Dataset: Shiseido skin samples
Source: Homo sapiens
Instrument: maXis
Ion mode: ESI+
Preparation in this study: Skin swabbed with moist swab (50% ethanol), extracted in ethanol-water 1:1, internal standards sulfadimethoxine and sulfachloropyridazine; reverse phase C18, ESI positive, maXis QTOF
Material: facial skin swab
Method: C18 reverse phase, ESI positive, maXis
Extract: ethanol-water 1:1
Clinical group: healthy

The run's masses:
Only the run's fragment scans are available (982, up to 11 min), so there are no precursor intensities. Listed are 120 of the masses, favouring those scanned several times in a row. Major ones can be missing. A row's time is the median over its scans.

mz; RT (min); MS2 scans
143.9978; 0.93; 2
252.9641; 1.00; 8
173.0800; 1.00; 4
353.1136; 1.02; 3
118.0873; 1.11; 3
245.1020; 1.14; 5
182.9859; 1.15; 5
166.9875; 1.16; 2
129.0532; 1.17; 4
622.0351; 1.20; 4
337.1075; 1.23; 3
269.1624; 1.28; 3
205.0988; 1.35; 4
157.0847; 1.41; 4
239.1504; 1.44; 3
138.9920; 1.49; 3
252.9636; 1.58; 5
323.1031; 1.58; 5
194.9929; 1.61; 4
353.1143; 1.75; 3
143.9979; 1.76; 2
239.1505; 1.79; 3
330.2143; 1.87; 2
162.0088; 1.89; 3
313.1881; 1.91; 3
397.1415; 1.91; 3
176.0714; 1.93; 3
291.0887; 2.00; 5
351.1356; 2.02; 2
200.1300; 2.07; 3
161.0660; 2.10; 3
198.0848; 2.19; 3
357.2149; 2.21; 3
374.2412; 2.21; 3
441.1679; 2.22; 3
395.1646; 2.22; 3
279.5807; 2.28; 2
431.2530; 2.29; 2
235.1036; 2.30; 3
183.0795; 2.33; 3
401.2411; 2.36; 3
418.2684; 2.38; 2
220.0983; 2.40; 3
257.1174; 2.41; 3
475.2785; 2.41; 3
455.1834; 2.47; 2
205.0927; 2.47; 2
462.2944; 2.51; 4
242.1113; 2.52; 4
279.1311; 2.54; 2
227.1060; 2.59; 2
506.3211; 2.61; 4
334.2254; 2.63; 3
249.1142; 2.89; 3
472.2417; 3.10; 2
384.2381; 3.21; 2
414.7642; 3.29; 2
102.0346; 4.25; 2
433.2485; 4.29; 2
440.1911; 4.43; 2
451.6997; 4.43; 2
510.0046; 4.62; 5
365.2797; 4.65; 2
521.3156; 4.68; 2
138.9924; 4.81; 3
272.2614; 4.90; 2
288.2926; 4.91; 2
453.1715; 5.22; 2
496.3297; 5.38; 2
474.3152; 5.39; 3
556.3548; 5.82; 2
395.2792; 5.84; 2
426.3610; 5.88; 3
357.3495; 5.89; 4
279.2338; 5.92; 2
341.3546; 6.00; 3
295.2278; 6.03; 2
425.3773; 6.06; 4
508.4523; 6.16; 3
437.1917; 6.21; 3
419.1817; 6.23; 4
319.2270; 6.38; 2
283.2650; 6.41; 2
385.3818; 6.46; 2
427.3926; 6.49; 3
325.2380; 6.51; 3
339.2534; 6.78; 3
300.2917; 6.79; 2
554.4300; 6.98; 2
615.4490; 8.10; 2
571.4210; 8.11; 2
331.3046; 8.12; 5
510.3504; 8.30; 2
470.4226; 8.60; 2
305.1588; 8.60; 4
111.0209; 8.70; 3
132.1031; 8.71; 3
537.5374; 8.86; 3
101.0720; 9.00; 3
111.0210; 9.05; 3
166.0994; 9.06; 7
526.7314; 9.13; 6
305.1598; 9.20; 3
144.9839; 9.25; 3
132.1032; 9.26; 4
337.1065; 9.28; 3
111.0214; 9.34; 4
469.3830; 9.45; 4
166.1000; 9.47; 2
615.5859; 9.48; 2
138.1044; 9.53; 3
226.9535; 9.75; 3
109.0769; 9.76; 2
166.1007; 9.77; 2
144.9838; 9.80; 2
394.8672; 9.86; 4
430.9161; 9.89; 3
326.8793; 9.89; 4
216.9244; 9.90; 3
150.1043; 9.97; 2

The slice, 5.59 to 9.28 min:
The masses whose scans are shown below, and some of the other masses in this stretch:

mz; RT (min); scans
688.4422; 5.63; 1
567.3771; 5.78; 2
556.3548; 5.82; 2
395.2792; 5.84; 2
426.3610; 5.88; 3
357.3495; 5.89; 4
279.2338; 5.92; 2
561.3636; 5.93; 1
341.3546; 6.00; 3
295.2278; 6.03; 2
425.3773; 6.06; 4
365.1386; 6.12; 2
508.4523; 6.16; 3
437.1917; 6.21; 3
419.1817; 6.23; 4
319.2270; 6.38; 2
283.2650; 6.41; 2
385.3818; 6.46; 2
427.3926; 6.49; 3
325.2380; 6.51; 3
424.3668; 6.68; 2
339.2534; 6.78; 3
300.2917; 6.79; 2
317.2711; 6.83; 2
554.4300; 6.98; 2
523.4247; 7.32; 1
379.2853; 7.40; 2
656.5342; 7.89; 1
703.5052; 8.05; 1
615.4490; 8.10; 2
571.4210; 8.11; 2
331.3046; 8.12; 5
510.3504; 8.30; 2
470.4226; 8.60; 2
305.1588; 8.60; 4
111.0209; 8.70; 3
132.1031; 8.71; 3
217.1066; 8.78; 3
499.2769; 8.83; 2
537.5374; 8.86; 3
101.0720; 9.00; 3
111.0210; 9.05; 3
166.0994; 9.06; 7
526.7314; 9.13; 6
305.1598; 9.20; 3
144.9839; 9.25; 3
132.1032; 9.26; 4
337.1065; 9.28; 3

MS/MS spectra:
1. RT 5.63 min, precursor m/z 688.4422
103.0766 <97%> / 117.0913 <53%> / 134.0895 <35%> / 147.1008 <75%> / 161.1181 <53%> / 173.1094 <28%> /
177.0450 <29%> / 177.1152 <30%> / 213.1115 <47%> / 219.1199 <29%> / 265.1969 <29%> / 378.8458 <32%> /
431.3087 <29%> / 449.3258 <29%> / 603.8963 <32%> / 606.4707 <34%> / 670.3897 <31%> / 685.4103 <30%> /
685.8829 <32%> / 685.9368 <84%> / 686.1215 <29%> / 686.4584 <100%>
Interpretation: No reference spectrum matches. Formula: undetermined.

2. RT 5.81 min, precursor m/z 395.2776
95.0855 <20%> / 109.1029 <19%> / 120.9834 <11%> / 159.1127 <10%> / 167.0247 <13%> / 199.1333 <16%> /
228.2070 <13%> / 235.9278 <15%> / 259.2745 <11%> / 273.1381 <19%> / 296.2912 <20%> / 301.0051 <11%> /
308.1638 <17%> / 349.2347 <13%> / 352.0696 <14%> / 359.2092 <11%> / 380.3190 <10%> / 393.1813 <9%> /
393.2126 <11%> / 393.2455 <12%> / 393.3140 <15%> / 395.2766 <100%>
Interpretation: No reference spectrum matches. Formula: undetermined. Losses from the precursor: C2H6O to 349.2347. Fragments with one fitting formula: 109.1029 C8H13+.

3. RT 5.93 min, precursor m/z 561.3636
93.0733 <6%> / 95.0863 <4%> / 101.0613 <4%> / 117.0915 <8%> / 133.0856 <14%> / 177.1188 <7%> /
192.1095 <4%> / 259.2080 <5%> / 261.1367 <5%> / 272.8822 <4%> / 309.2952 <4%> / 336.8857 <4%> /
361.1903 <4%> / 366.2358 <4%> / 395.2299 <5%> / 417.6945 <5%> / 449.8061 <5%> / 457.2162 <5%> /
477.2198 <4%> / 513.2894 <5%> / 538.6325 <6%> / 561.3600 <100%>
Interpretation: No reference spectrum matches. Formula: undetermined. Fragments with one fitting formula: 95.0863 C7H11+.

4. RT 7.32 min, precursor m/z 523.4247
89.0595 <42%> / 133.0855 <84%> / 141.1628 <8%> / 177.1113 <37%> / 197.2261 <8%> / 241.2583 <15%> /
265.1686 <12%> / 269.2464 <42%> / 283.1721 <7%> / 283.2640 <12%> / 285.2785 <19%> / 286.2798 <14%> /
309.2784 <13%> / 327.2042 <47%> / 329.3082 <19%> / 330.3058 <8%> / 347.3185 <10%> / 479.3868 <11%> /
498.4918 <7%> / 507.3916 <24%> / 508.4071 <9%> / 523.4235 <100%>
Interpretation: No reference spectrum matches. Formula: undetermined. Fragments with one fitting formula: 141.1628 C10H21+, 89.0595 C4H9O2+.

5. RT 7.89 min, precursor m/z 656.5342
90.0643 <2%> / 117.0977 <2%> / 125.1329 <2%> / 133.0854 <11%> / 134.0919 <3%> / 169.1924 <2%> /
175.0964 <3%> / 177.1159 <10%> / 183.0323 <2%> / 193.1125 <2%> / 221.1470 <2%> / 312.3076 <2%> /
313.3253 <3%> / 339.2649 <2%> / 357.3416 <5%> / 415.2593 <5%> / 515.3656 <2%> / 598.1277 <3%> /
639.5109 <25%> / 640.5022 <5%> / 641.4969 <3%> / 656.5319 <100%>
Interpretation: The ion is C34H74NO10+. (p = 0.94). Likely class: Organooxygen compounds. This scan alone may not settle the call.
Peaks: 125.1329: C9H17+; 175.0964: C8H15O4+; 339.2649: C24H35O+; 639.5109: C34H71O10+; 640.5022: C33H70NO10+; 656.5319: C34H74NO10+ (precursor)

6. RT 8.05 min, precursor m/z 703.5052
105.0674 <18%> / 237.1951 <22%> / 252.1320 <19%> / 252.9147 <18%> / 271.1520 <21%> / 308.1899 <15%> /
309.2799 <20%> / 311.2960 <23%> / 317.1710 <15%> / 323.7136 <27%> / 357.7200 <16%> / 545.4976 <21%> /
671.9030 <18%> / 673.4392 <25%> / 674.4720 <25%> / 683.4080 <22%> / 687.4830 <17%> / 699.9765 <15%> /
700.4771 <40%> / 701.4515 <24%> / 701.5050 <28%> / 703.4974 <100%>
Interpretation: Best ion formula, uncertain: C36H72NaO11+. This ion alone may not settle the call.

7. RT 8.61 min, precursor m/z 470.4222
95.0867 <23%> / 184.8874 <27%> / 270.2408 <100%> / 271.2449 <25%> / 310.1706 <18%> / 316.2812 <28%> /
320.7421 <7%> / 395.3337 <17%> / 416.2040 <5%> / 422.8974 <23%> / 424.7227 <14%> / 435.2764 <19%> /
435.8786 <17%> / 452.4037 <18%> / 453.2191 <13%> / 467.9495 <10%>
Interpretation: Best ion formula, uncertain: C28H56NO4+.

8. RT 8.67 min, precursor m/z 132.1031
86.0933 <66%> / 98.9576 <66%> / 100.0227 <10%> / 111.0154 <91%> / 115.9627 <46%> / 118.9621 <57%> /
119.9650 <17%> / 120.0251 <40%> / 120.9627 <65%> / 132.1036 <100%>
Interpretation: The ion is C6H14NO2+. This scan alone may not settle the call. Some main peaks are unassigned, so the spectrum may be mixed.

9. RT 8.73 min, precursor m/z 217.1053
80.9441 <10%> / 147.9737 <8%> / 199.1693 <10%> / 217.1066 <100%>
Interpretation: Reads as inorganic or metal-containing ion. This scan alone may not settle the call. (p = 0.78)

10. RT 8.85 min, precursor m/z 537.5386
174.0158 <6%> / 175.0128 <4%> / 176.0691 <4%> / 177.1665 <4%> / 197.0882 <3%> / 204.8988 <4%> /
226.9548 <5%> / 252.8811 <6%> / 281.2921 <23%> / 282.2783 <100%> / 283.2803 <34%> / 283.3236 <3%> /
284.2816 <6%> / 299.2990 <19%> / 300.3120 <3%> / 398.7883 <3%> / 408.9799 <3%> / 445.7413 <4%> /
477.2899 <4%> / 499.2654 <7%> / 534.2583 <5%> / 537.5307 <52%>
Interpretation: [M+H]+ of C34H68N2O2; a weak lead is N-[2-(hexadecanoylamino)ethyl]hexadecanamide, CCCCCCCCCCCCCCCC(=O)NCCNC(=O)CCCCCCCCCCCCCCC or something close to it. This scan alone may not settle the call. (p = 0.70).
Peaks: 281.2921: C18H37N2+; 282.2783: C18H36NO+; 537.5307: C34H69N2O2+ (precursor)

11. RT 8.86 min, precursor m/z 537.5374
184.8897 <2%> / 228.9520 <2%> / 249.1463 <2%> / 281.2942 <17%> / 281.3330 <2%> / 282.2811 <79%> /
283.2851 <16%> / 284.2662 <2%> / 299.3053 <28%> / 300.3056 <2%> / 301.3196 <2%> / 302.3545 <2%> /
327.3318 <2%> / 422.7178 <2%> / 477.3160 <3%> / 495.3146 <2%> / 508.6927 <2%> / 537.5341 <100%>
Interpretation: [M+H]+ of C34H68N2O2; a weak lead is N-[2-(hexadecanoylamino)ethyl]hexadecanamide, CCCCCCCCCCCCCCCC(=O)NCCNC(=O)CCCCCCCCCCCCCCC or something close to it. (p = 0.66). Likely class: Fatty Acyls.
Peaks: 281.2942: C18H37N2+; 282.2811: C18H36NO+; 299.3053: C18H39N2O+; 537.5341: C34H69N2O2+ (precursor)

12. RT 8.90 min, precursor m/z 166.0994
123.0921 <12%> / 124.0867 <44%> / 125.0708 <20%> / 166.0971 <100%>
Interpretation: Best ion formula, uncertain: C8H12N3O+. This scan alone may not settle the call. (p = 0.86).
Peaks: 123.0921: C7H11N2+; 124.0867: C6H10N3+; 125.0708: C6H9N2O+; 166.0971: C8H12N3O+ (precursor)

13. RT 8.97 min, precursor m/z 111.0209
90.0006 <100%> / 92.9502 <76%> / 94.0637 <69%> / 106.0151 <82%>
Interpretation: Best ion formula, uncertain: C2H8O3P+.

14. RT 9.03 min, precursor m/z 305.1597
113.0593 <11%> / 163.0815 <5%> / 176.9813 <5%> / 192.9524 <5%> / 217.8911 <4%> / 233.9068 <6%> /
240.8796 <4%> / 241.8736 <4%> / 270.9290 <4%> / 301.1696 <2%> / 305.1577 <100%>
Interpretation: Best ion formula, uncertain: C12H26NaO7+. This ion alone may not settle the call.

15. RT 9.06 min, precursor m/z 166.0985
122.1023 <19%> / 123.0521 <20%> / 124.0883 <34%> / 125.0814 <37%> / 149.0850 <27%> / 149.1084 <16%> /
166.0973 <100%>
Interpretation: Best ion formula, uncertain: C8H12N3O+. This scan alone may not settle the call.

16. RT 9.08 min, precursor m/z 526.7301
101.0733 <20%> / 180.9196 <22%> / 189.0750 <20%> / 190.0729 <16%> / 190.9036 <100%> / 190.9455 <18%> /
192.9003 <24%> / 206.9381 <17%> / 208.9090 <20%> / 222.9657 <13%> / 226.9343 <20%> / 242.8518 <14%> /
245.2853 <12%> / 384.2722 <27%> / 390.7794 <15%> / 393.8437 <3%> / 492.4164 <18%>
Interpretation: Reads as inorganic or metal-containing ion. This scan alone may not settle the call. (p = 0.72)

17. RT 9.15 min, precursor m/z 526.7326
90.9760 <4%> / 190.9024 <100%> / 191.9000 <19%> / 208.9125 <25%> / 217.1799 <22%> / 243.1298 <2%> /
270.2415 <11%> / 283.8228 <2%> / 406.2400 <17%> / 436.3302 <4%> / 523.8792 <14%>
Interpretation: Reads as inorganic or metal-containing ion. This scan alone may not settle the call. (p = 0.61)

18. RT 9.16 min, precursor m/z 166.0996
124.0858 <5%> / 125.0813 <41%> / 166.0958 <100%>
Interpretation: The ion is C8H12N3O+. This scan alone may not settle the call.

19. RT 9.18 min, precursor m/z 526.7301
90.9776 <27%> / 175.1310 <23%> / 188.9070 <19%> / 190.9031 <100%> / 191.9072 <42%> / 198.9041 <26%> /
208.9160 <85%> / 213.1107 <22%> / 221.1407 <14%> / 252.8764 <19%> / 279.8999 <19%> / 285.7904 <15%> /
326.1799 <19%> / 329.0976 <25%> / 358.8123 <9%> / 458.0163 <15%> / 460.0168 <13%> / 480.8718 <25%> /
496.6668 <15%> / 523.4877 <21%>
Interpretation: Reads as inorganic or metal-containing ion. This scan alone may not settle the call. (p = 0.68)

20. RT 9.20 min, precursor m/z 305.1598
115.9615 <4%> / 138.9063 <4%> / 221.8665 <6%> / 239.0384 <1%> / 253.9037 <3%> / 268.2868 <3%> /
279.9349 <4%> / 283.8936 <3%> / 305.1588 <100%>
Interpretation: Best ion formula, uncertain: C12H26NaO7+. This ion alone may not settle the call.

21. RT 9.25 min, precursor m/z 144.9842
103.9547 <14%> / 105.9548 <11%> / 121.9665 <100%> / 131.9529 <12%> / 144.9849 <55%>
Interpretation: Best ion formula, uncertain: C5H2N2NaS+. Some main peaks are unassigned, so the spectrum may be mixed.

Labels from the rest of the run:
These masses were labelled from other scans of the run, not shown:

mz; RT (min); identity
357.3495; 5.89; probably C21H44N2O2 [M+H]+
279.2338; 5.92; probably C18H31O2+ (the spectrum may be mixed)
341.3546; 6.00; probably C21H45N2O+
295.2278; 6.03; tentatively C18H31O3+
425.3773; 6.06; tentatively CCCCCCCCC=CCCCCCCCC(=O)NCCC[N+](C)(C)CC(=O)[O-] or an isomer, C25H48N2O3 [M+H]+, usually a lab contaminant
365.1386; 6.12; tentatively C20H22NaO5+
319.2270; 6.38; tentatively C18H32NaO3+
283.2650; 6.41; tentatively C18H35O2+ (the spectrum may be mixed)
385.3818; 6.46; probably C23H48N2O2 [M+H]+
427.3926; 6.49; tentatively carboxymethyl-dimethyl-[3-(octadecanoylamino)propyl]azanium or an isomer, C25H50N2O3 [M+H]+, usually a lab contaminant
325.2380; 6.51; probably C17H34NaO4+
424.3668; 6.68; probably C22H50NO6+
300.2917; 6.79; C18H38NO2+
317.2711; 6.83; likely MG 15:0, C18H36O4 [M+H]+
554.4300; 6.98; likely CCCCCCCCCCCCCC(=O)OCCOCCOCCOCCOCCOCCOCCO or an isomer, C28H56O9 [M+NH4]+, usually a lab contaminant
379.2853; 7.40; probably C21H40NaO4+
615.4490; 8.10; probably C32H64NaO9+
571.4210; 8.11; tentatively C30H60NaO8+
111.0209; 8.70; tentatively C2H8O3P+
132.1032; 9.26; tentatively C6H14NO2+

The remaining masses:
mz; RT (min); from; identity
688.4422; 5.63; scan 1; unknown
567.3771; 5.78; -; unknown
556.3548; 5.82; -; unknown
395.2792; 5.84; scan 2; unknown
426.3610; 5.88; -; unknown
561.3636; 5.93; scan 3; unknown
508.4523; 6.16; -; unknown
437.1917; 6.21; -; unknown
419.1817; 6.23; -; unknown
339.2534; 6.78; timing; probably [M+Na]+ of the molecule that gives 317.2711 (likely MG 15:0)
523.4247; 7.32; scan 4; unknown
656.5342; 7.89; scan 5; probably C34H74NO10+
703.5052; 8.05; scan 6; tentatively C36H72NaO11+
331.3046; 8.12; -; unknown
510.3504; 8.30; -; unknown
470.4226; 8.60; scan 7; tentatively C28H56NO4+
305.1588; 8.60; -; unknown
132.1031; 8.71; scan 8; probably C6H14NO2+ (the spectrum may be mixed)
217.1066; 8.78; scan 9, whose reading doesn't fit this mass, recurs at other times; unknown (perhaps background, or a peak's tail)
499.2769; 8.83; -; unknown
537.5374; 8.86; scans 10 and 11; tentatively N-[2-(hexadecanoylamino)ethyl]hexadecanamide or an isomer, C34H68N2O2 [M+H]+, usually a lab contaminant
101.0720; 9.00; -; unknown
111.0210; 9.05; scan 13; tentatively C2H8O3P+
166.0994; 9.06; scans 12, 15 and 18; tentatively C8H12N3O+
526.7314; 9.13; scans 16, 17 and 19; probably an inorganic or metal-containing ion
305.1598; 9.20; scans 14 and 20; tentatively C12H26NaO7+
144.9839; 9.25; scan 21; tentatively C5H2N2NaS+ (the spectrum may be mixed)
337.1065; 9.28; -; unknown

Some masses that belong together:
- At 6.83 min, 2 masses probably come from one molecule, likely MG 15:0 (C18H36O4): 317.2711 [M+H]+ and 339.2534 [M+Na]+.